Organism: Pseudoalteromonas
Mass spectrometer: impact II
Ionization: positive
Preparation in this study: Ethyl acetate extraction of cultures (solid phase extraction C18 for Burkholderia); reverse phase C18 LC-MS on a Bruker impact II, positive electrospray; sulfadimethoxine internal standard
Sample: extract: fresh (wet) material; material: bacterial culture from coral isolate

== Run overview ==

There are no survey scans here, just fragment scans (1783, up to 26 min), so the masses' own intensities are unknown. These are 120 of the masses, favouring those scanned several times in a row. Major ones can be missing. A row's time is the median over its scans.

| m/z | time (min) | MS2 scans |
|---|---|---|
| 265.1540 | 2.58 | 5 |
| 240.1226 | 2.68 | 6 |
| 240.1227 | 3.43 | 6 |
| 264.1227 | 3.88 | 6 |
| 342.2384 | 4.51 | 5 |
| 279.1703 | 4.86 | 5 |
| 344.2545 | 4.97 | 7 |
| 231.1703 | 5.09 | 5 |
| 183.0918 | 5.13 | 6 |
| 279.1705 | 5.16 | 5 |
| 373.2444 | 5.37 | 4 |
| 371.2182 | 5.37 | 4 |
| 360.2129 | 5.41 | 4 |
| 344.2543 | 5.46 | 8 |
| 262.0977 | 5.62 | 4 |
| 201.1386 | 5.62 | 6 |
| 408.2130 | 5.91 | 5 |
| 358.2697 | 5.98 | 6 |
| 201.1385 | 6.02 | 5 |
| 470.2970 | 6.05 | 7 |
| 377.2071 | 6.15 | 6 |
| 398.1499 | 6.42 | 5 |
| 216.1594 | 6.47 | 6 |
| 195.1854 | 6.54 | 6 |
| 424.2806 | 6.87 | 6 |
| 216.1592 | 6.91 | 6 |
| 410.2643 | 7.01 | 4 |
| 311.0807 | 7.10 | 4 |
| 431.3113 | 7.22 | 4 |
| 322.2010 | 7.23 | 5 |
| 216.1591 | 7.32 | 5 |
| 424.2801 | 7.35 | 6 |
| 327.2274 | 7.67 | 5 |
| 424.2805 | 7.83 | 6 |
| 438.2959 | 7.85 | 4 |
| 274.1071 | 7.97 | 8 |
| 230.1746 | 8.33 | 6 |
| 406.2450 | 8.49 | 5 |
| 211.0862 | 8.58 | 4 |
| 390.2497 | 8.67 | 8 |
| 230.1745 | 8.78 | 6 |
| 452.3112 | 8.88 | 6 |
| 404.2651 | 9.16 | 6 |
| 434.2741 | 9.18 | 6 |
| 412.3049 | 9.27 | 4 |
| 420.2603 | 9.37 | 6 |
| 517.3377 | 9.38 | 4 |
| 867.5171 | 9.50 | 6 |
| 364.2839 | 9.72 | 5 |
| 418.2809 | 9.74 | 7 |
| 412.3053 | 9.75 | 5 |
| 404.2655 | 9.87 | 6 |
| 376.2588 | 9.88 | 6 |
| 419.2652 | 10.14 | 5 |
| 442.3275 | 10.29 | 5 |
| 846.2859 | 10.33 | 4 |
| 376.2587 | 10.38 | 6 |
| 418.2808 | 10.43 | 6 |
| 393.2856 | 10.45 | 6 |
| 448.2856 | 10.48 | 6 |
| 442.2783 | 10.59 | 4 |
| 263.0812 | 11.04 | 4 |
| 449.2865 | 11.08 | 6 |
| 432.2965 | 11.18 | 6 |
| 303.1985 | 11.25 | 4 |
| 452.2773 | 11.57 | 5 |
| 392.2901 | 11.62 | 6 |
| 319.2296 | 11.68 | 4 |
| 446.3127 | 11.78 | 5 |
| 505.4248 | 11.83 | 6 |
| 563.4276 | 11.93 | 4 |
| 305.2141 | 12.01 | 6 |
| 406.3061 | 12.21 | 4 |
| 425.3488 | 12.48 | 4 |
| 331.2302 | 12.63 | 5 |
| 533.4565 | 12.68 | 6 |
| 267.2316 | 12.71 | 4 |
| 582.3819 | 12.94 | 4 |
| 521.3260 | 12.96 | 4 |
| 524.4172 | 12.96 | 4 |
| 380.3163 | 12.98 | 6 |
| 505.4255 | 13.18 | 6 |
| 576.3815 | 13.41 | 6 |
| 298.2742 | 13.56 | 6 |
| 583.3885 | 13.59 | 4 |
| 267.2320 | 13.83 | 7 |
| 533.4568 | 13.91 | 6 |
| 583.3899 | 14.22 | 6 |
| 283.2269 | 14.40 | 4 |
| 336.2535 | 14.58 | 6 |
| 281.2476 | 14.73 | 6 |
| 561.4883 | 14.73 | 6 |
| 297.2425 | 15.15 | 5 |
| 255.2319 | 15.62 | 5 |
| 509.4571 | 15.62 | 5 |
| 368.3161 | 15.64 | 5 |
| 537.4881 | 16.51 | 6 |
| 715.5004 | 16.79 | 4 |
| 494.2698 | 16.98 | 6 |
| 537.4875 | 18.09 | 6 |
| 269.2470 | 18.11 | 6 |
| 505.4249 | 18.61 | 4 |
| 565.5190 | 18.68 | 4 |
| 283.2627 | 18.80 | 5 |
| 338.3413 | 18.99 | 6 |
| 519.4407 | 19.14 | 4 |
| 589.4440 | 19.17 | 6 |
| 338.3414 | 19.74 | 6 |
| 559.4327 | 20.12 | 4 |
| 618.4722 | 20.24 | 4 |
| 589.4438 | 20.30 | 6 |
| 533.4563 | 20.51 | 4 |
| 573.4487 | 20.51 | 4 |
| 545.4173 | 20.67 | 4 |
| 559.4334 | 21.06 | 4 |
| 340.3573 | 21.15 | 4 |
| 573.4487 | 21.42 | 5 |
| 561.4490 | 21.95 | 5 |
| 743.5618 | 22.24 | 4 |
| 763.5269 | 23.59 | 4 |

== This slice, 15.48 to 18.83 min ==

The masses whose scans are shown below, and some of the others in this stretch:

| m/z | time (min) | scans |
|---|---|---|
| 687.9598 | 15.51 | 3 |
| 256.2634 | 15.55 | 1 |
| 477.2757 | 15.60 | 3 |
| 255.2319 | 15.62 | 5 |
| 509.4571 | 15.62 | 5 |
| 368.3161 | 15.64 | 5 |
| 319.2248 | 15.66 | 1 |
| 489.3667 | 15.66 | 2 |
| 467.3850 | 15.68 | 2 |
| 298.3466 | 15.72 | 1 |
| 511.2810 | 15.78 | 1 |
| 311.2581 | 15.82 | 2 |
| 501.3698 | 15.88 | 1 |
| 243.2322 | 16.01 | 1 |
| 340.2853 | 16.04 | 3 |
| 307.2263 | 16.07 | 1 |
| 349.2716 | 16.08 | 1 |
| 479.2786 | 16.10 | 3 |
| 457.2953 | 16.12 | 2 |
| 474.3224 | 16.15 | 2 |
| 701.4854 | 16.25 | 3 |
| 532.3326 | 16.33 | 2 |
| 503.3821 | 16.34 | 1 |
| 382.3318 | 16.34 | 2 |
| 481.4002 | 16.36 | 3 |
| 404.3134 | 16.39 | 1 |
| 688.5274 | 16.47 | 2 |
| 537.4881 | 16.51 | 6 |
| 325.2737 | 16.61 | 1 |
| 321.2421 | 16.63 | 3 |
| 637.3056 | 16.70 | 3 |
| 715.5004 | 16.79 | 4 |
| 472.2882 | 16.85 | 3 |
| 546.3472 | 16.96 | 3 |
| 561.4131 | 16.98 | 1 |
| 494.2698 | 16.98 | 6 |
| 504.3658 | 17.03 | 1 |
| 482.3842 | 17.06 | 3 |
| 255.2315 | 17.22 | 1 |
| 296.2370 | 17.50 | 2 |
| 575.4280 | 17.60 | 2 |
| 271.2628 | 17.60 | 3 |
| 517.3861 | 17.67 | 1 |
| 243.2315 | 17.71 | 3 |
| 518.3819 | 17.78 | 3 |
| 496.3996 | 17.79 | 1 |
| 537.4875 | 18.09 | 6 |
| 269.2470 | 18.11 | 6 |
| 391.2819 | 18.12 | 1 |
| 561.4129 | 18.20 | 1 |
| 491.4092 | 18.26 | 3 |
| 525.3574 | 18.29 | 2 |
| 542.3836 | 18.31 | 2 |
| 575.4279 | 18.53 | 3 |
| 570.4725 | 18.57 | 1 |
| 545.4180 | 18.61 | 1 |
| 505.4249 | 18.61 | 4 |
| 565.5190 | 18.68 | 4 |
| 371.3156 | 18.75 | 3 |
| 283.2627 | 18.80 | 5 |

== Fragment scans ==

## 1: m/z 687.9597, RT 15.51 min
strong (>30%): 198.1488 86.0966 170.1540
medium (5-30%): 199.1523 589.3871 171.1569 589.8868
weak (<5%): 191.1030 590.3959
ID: Small ions: 170.1540 C10H20NO+, 86.0966 C5H12N+. Formula: undetermined. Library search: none.

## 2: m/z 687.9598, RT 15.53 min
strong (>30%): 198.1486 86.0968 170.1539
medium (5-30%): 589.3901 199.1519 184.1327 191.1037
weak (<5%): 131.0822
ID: Small ions: 170.1539 C10H20NO+, 86.0968 C5H12N+. Formula: undetermined. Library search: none.

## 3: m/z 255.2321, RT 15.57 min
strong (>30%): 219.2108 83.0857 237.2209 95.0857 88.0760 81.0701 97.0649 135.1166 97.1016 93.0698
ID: The ion is C16H31O2+. (p = 1.00).
Peak assignments:
81.0701 C6H9+
83.0857 C6H11+
93.0698 C7H9+
95.0857 C7H11+
97.0649 C6H9O+
97.1016 C7H13+
135.1166 C10H15+
219.2108 C16H27+
237.2209 C16H29O+

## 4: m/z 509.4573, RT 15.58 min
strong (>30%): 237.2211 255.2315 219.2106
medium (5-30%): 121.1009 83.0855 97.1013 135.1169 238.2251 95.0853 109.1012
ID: The ion is C32H61O4+. (p = 1.00).
Peak assignments:
83.0855 C6H11+
95.0853 C7H11+
97.1013 C7H13+
109.1012 C8H13+
121.1009 C9H13+
135.1169 C10H15+
219.2106 C16H27+
237.2211 C16H29O+
255.2315 C16H31O2+

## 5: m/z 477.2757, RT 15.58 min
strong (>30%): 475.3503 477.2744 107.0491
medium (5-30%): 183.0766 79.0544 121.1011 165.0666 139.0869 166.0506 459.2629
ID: Small ions: 139.0869 C7H11N2O+, 121.1011 C9H13+, 107.0491 C7H7O+, 79.0544 C6H7+. Formula: undetermined. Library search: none.

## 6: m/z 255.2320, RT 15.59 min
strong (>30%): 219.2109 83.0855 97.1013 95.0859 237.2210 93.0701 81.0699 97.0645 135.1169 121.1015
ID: The ion is C16H31O2+. (p = 1.00).
Peak assignments:
81.0699 C6H9+
83.0855 C6H11+
93.0701 C7H9+
95.0859 C7H11+
97.0645 C6H9O+
97.1013 C7H13+
121.1015 C9H13+
135.1169 C10H15+
219.2109 C16H27+
237.2210 C16H29O+

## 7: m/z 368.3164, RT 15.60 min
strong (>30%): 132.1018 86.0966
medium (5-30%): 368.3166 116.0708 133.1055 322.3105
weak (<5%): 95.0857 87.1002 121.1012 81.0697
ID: Lipid FA 16:1 amide of leucine (C22H41NO3, [M+H]+); chains and positions are not fixed. (p = 0.94).
Peak assignments:
86.0966 C5H12N+
95.0857 C7H11+
116.0708 C5H10NO2+
132.1018 C6H14NO2+
322.3105 C21H40NO+
368.3166 precursor

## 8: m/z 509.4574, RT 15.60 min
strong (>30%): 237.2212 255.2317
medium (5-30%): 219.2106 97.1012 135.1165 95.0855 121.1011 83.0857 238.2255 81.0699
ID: The ion is C32H61O4+. (p = 1.00).
Peak assignments:
81.0699 C6H9+
83.0857 C6H11+
95.0855 C7H11+
97.1012 C7H13+
121.1011 C9H13+
135.1165 C10H15+
219.2106 C16H27+
237.2212 C16H29O+
255.2317 C16H31O2+

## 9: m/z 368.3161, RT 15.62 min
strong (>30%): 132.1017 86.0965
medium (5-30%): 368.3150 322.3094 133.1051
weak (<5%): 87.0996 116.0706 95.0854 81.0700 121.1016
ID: Lipid FA 16:1 amide of leucine (C22H41NO3, [M+H]+); chains and positions are not fixed. (p = 0.93).
Peak assignments:
86.0965 C5H12N+
132.1017 C6H14NO2+
322.3094 C21H40NO+
368.3150 precursor

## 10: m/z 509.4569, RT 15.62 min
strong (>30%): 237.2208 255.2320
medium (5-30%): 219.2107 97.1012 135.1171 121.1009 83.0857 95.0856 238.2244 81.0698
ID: The ion is C32H61O4+. (p = 1.00).
Peak assignments:
81.0698 C6H9+
83.0857 C6H11+
95.0856 C7H11+
97.1012 C7H13+
121.1009 C9H13+
135.1171 C10H15+
219.2107 C16H27+
237.2208 C16H29O+
255.2320 C16H31O2+

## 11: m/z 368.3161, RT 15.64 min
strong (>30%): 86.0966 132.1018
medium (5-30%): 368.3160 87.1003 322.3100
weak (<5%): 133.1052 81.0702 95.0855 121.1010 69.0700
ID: Lipid FA 16:1 amide of leucine (C22H41NO3, [M+H]+); chains and positions are not fixed. (p = 0.94).
Peak assignments:
81.0702 C6H9+
86.0966 C5H12N+
95.0855 C7H11+
132.1018 C6H14NO2+
322.3100 C21H40NO+
368.3160 precursor

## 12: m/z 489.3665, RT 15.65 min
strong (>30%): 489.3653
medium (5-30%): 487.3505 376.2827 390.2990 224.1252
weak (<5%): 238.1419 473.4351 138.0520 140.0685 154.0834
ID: Likely formula C27H50N2O4 ([M+Na]+, ion C27H50N2NaO4+). (p = 0.94).
Peak assignments:
138.0520 C5H9NNaO2+
140.0685 C5H11NNaO2+
154.0834 C6H13NNaO2+
224.1252 C10H19NNaO3+
238.1419 C11H21NNaO3+
376.2827 C21H39NNaO3+
489.3653 precursor

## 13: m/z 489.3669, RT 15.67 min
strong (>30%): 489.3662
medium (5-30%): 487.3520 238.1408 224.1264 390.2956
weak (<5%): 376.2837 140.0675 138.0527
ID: Likely formula C27H50N2O4 ([M+Na]+, ion C27H50N2NaO4+). (p = 0.91). Class: Carboxylic acids and derivatives. This scan alone may not settle the call.
Peak assignments:
138.0527 C5H9NNaO2+
140.0675 C5H11NNaO2+
224.1264 C10H19NNaO3+
238.1408 C11H21NNaO3+
489.3662 precursor

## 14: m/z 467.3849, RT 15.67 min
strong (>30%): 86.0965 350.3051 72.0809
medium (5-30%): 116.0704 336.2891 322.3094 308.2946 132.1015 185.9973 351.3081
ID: Comes out with scan 12, and the two masses fit one molecule, C27H50N2O4, as [M+Na]+ there and [M+H]+ here. So this ion is probably C27H51N2O4+.
Peak assignments:
72.0809 C4H10N+
86.0965 C5H12N+
116.0704 C5H10NO2+
132.1015 C6H14NO2+
308.2946 C20H38NO+
322.3094 C21H40NO+
336.2891 C21H38NO2+
350.3051 C22H40NO2+

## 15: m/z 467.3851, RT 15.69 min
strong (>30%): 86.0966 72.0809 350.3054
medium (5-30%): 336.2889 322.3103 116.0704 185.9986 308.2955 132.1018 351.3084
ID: Appears at about the same time as scan 12, and the two masses fit one molecule, C27H50N2O4, as [M+Na]+ there and [M+H]+ here. So this ion is probably C27H51N2O4+.
Peak assignments:
72.0809 C4H10N+
86.0966 C5H12N+
116.0704 C5H10NO2+
132.1018 C6H14NO2+
308.2955 C20H38NO+
322.3103 C21H40NO+
336.2889 C21H38NO2+
350.3054 C22H40NO2+

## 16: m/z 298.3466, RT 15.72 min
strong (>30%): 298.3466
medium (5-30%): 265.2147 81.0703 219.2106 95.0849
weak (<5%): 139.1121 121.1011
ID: Tentative composition C20H44N+.

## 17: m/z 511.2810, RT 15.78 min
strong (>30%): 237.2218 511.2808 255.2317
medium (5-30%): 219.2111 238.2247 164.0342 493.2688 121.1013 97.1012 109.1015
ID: Tentative composition C29H39N2O6+. (p = 0.50).
Peak assignments:
97.1012 C7H13+
109.1015 C8H13+
121.1013 C9H13+
164.0342 C8H6NO3+
219.2111 C16H27+
237.2218 C16H29O+
255.2317 C16H31O2+
493.2688 C29H37N2O5+
511.2808 precursor

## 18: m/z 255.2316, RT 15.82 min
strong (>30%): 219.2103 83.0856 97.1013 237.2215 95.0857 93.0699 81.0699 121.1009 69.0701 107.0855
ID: The ion is C16H31O2+. (p = 1.00). Class: Fatty Acyls.
Peak assignments:
69.0701 C5H9+
81.0699 C6H9+
83.0856 C6H11+
93.0699 C7H9+
95.0857 C7H11+
97.1013 C7H13+
107.0855 C8H11+
121.1009 C9H13+
219.2103 C16H27+
237.2215 C16H29O+

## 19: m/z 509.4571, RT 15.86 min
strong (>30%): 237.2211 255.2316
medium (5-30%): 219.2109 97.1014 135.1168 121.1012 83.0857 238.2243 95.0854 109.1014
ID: The ion is C32H61O4+. (p = 1.00).
Peak assignments:
83.0857 C6H11+
95.0854 C7H11+
97.1014 C7H13+
109.1014 C8H13+
121.1012 C9H13+
135.1168 C10H15+
219.2109 C16H27+
237.2211 C16H29O+
255.2316 C16H31O2+

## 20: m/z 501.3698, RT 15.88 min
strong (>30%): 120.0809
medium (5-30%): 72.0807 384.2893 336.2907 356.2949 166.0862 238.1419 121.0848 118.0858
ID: Small ions: 120.0809 C8H10N+, 118.0858 C5H12NO2+, 72.0807 C4H10N+. Tentative formulas, best first: C30H49N2O4+, score 0.25. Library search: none.

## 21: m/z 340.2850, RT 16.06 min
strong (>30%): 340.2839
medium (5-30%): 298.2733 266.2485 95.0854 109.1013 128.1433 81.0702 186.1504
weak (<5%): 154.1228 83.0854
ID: Tentative composition C20H38NO3+. (p = 0.59).
Peak assignments:
81.0702 C6H9+
83.0854 C6H11+
95.0854 C7H11+
109.1013 C8H13+
128.1433 C8H18N+
154.1228 C9H16NO+
266.2485 C17H32NO+
298.2733 C18H36NO2+
340.2839 precursor

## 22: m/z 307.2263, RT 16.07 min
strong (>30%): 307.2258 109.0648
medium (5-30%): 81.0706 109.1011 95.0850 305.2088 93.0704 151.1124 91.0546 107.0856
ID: The ion is C19H31O3+. (p = 1.00).
Peak assignments:
81.0706 C6H9+
91.0546 C7H7+
93.0704 C7H9+
95.0850 C7H11+
107.0856 C8H11+
109.0648 C7H9O+
109.1011 C8H13+
151.1124 C10H15O+
307.2258 precursor

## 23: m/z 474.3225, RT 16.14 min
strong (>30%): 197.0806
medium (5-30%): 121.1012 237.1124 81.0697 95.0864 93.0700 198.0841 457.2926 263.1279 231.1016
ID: Likely formula C28H40O5 ([M+NH4]+, ion C28H44NO5+). (p = 0.74).
Peak assignments:
81.0697 C6H9+
93.0700 C7H9+
95.0864 C7H11+
121.1012 C9H13+
197.0806 C10H13O4+
231.1016 C14H15O3+
237.1124 C13H17O4+
263.1279 C15H19O4+

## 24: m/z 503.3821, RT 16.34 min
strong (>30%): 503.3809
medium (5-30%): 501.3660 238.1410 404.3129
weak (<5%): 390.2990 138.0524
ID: The ion is C28H52N2NaO4+. (p = 0.94).
Peak assignments:
138.0524 C5H9NNaO2+
238.1410 C11H21NNaO3+
404.3129 C23H43NNaO3+
503.3809 precursor

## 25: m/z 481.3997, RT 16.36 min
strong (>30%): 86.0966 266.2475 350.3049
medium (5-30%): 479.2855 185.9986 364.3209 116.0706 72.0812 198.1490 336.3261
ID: Likely formula C28H52N2O4 ([M+H]+, ion C28H53N2O4+). (p = 0.96). Class: Carboxylic acids and derivatives.
Peak assignments:
72.0812 C4H10N+
86.0966 C5H12N+
116.0706 C5H10NO2+
198.1490 C11H20NO2+
266.2475 C17H32NO+
336.3261 C22H42NO+
350.3049 C22H40NO2+
364.3209 C23H42NO2+

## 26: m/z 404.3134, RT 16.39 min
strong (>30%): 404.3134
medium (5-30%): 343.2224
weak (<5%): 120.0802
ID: The ion is C23H43NNaO3+. Another ion of the same compound would help confirm this.

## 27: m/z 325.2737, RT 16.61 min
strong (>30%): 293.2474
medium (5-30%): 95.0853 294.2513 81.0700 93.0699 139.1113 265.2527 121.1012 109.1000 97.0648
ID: The ion is C20H37O3+. (p = 1.00).
Peak assignments:
81.0700 C6H9+
93.0699 C7H9+
95.0853 C7H11+
97.0648 C6H9O+
121.1012 C9H13+
139.1113 C9H15O+
265.2527 C18H33O+
293.2474 C19H33O2+

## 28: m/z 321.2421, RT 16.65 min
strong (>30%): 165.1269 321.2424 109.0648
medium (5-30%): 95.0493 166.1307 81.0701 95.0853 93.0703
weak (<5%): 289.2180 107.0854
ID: The ion is C20H33O3+. (p = 0.92).
Peak assignments:
81.0701 C6H9+
93.0703 C7H9+
95.0493 C6H7O+
95.0853 C7H11+
109.0648 C7H9O+
165.1269 C11H17O+
321.2424 precursor
Candidates, with the chance of each:
methyl (E)-9-(3-methyl-5-pentylfuran-2-yl)non-8-enoate, CCCCCc1cc(C)c(C=CCCCCCCC(=O)OC)o1 as [M+H]+, p=27%
methyl 9-hydroxy-9-(3-methyl-5-pentylfuran-2-yl)nonanoate, CCCCCc1cc(C)c(C(O)CCCCCCCC(=O)OC)o1 as [M+H-H2O]+, p=6%
other, p=67%

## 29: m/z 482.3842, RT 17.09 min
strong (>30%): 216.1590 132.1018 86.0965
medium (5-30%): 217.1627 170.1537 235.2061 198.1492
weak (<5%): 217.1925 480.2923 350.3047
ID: Precursor ion composition C28H52NO5+; no structure assigned.
Peak assignments:
86.0965 C5H12N+
132.1018 C6H14NO2+
170.1537 C10H20NO+
198.1492 C11H20NO2+
216.1590 C11H22NO3+
235.2061 C16H27O+

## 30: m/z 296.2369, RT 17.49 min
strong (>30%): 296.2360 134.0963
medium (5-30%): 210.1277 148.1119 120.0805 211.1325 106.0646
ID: The ion is C21H30N+. (p = 1.00).
Peak assignments:
106.0646 C7H8N+
120.0805 C8H10N+
134.0963 C9H12N+
148.1119 C10H14N+
210.1277 C15H16N+
296.2360 precursor

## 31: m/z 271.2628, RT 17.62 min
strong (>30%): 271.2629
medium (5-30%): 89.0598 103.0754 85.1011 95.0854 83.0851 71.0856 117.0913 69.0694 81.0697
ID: Likely formula C17H34O2 ([M+H]+, ion C17H35O2+). (p = 0.99). Class: Fatty Acyls.
Peak assignments:
69.0694 C5H9+
71.0856 C5H11+
81.0697 C6H9+
83.0851 C6H11+
85.1011 C6H13+
95.0854 C7H11+
103.0754 C5H11O2+
117.0913 C6H13O2+
271.2629 precursor

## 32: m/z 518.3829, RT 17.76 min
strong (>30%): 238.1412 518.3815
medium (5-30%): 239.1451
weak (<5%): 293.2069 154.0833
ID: [M+Na]+ of C29H53NO5; a weak lead is Orlistat, CCCCCCCCCCCC(CC1OC(=O)C1CCCCCC)OC(=O)C(CC(C)C)NC=O or something close to it. Another ion of the same compound would help confirm this. (p = 0.51).
Peak assignments:
238.1412 C11H21NNaO3+
518.3815 precursor

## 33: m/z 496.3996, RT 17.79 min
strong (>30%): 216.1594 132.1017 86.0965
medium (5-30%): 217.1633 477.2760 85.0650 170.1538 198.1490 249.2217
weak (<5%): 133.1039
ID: Appears at about the same time as scan 32, and the two masses fit one molecule, C29H53NO5, as [M+Na]+ there and [M+H]+ here. [M+H]+ of C29H53NO5; a weak lead is Orlistat, CCCCCCCCCCCC(CC1OC(=O)C1CCCCCC)OC(=O)C(CC(C)C)NC=O or something close to it. (p = 0.56).
Peak assignments:
85.0650 C5H9O+
86.0965 C5H12N+
132.1017 C6H14NO2+
170.1538 C10H20NO+
198.1490 C11H20NO2+
216.1594 C11H22NO3+
249.2217 C17H29O+
Candidates for C29H53NO5 [M+H]+, with the chance of each:
Orlistat, CCCCCCCCCCCC(CC1OC(=O)C1CCCCCC)OC(=O)C(CC(C)C)NC=O, p=11%
CCCCCCCCCCCC1CC(OC(=O)C(CC(C)C)NC=O)C(CCCCCC)C(=O)O1, p=8%
CCCCCCC1C(=O)OC1CCCCCCCCCCCC(C)OC(=O)C(CC(C)C)NC=O, p=6%
CCCCCCCCCCCC(CC1OC(=O)C1CCCCCC)OC(=O)C(NC=O)C(C)CC, p=5%
other, p=70%

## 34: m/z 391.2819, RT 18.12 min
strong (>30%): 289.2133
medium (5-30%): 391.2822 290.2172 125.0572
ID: The ion is C22H40NaO4+. (p = 0.94).
Peak assignments:
125.0572 C5H10NaO2+
289.2133 C17H30NaO2+
391.2822 precursor

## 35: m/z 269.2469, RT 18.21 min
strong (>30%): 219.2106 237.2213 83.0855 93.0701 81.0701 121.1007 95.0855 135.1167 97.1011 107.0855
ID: The ion is C17H33O2+. Possibly formed in the source. (p = 1.00).
Peak assignments:
81.0701 C6H9+
83.0855 C6H11+
93.0701 C7H9+
95.0855 C7H11+
97.1011 C7H13+
107.0855 C8H11+
121.1007 C9H13+
135.1167 C10H15+
219.2106 C16H27+
237.2213 C16H29O+

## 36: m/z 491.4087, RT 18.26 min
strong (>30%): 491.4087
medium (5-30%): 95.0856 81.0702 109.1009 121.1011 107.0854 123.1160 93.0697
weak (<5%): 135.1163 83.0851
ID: The ion is C31H55O4+. (p = 0.99).
Peak assignments:
81.0702 C6H9+
83.0851 C6H11+
93.0697 C7H9+
95.0856 C7H11+
107.0854 C8H11+
109.1009 C8H13+
121.1011 C9H13+
123.1160 C9H15+
135.1163 C10H15+
491.4087 precursor

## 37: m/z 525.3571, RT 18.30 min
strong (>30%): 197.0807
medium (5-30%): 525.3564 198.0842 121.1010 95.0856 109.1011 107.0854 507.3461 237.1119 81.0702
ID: Tentative composition C33H49O5+. Another ion of the same compound would help confirm this. (p = 0.79).
Peak assignments:
81.0702 C6H9+
95.0856 C7H11+
107.0854 C8H11+
109.1011 C8H13+
121.1010 C9H13+
197.0807 C10H13O4+
237.1119 C13H17O4+
507.3461 C33H47O4+
525.3564 precursor

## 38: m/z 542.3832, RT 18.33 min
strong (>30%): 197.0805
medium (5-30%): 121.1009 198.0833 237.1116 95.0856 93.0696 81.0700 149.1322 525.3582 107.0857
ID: Tentative composition C33H52NO5+. (p = 0.82).
Peak assignments:
81.0700 C6H9+
93.0696 C7H9+
95.0856 C7H11+
107.0857 C8H11+
121.1009 C9H13+
149.1322 C11H17+
197.0805 C10H13O4+
237.1116 C13H17O4+
525.3582 C33H49O5+

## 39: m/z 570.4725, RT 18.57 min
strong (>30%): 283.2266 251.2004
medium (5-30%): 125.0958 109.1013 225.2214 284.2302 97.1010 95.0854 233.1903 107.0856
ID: Tentative composition C33H64NO6+. (p = 0.76).
Peak assignments:
95.0854 C7H11+
97.1010 C7H13+
107.0856 C8H11+
109.1013 C8H13+
125.0958 C8H13O+
225.2214 C15H29O+
233.1903 C16H25O+
251.2004 C16H27O2+
283.2266 C17H31O3+

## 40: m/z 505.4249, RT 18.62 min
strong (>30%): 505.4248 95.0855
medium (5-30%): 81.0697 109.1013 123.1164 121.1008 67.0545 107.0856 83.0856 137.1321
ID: The ion is C32H57O4+. (p = 0.99).
Peak assignments:
67.0545 C5H7+
81.0697 C6H9+
83.0856 C6H11+
95.0855 C7H11+
107.0856 C8H11+
109.1013 C8H13+
121.1008 C9H13+
123.1164 C9H15+
137.1321 C10H17+
505.4248 precursor

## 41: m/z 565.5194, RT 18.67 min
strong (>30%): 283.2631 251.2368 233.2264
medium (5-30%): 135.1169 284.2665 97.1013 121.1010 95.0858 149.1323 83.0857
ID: The ion is C36H69O4+. (p = 1.00). Class: Fatty Acyls.
Peak assignments:
83.0857 C6H11+
95.0858 C7H11+
97.1013 C7H13+
121.1010 C9H13+
135.1169 C10H15+
149.1323 C11H17+
233.2264 C17H29+
251.2368 C17H31O+
283.2631 C18H35O2+

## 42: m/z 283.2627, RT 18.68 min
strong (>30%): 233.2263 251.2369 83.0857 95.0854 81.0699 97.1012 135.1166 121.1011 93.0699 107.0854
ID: The ion is C18H35O2+. (p = 1.00). Class: Fatty Acyls.
Peak assignments:
81.0699 C6H9+
83.0857 C6H11+
93.0699 C7H9+
95.0854 C7H11+
97.1012 C7H13+
107.0854 C8H11+
121.1011 C9H13+
135.1166 C10H15+
233.2263 C17H29+
251.2369 C17H31O+

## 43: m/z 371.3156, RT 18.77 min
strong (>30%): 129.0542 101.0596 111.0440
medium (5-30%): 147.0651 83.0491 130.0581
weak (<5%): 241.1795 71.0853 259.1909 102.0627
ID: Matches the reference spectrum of Di(2-ethylhexyl) adipate. Formula C22H42O4, ion [M+H]+, structure CCCCC(CC)COC(=O)CCCCC(=O)OCC(CC)CCCC.
Peak assignments:
71.0853 C5H11+
83.0491 C5H7O+
101.0596 C5H9O2+
111.0440 C6H7O2+
129.0542 C6H9O3+
147.0651 C6H11O4+
241.1795 C14H25O3+ (piece *C(=O)CCCCC(=O)OCC(CC)CCCC)
259.1909 C14H27O4+ (piece *OC(=O)CCCCC(=O)OCC(CC)CCCC)

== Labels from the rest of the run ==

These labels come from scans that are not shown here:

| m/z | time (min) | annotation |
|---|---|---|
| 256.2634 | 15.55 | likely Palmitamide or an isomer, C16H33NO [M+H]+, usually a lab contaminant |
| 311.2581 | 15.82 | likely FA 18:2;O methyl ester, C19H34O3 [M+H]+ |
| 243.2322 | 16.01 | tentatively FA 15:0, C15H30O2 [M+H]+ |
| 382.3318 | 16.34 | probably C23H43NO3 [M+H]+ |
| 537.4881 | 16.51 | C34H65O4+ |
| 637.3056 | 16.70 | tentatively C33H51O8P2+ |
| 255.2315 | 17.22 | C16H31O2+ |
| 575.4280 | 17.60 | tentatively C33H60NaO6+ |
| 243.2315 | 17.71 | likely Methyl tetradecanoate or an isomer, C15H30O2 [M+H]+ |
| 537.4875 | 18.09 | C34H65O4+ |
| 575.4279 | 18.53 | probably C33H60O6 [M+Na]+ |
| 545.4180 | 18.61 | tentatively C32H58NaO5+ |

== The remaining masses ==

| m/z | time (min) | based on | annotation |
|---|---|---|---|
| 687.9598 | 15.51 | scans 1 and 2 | unlabelled |
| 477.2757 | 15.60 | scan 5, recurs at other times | unlabelled (perhaps background, or a peak's tail) |
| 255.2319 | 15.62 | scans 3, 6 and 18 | C16H31O2+ |
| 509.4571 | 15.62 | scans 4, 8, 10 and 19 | C32H61O4+ |
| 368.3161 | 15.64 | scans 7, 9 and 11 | FA 16:1 amide of leucine, C22H41NO3 [M+H]+ |
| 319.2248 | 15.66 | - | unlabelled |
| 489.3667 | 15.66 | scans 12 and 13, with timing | probably [M+Na]+ of the molecule that gives 467.3850 (C27H50N2O4) |
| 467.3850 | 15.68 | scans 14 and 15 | probably C27H50N2O4 [M+H]+ |
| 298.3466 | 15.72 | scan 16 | tentatively C20H44N+ |
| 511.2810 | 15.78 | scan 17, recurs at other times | tentatively C29H39N2O6+ (perhaps background, or a peak's tail) |
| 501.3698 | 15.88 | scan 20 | unlabelled |
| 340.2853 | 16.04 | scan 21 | tentatively C20H38NO3+ |
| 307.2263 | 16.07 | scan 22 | C19H31O3+ |
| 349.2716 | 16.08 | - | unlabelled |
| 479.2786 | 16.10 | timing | probably [M+Na]+ of the molecule that gives 474.3224 (C28H40O5) |
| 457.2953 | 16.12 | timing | probably [M+H]+ of the molecule that gives 474.3224 (C28H40O5) |
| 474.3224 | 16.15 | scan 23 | probably C28H40O5 [M+NH4]+ |
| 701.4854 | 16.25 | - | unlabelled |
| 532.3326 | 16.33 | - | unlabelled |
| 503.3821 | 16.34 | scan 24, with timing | probably [M+Na]+ of the molecule that gives 481.4002 (C28H52N2O4) |
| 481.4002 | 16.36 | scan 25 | probably C28H52N2O4 [M+H]+ |
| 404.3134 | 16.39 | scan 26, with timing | probably [M+Na]+ of the molecule that gives 382.3318 (C23H43NO3) |
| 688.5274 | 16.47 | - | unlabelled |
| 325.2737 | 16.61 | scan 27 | C20H37O3+ |
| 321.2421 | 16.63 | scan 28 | C20H33O3+ |
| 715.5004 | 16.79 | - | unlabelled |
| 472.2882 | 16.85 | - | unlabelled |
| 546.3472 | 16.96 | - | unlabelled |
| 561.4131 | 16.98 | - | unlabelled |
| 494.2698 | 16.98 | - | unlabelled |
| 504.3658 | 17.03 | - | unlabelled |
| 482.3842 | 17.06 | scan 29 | C28H52NO5+ |
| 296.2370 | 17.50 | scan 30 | C21H30N+ |
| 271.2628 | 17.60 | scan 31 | probably C17H34O2 [M+H]+ |
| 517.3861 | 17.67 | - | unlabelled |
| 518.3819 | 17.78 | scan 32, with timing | probably [M+Na]+ of the molecule that gives 496.3996 (tentatively Orlistat or an isomer) |
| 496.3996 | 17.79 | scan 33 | tentatively Orlistat or an isomer, C29H53NO5 [M+H]+ |
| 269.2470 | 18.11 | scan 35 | C17H33O2+ |
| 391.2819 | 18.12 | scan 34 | C22H40NaO4+ |
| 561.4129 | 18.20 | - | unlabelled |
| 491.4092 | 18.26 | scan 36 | C31H55O4+ |
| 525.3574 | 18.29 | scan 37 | tentatively C33H49O5+ |
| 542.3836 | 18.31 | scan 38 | tentatively C33H52NO5+ |
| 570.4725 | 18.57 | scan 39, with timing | probably [M+NH4]+ of the molecule that gives 575.4279 (C33H60O6) |
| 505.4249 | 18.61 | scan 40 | C32H57O4+ |
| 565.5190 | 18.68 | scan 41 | C36H69O4+ |
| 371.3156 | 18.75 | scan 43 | putatively Di(2-ethylhexyl) adipate, C22H42O4 [M+H]+, usually a lab contaminant |
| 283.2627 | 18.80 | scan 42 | C18H35O2+ |

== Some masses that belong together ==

- At 15.68 min, 2 masses probably come from one molecule, C27H50N2O4: 467.3850 [M+H]+ and 489.3667 [M+Na]+.
- At 16.15 min, 3 masses probably come from one molecule, C28H40O5: 474.3224 [M+NH4]+, 457.2953 [M+H]+ and 479.2786 [M+Na]+.
- At 16.34 min, 2 masses probably come from one molecule, C23H43NO3: 382.3318 [M+H]+ and 404.3134 [M+Na]+.
- At 16.36 min, 2 masses probably come from one molecule, C28H52N2O4: 481.4002 [M+H]+ and 503.3821 [M+Na]+.
- At 17.79 min, 2 masses probably come from one molecule, tentatively Orlistat or an isomer (C29H53NO5): 496.3996 [M+H]+ and 518.3819 [M+Na]+.
- At 18.53 min, 2 masses probably come from one molecule, C33H60O6: 575.4279 [M+Na]+ and 570.4725 [M+NH4]+.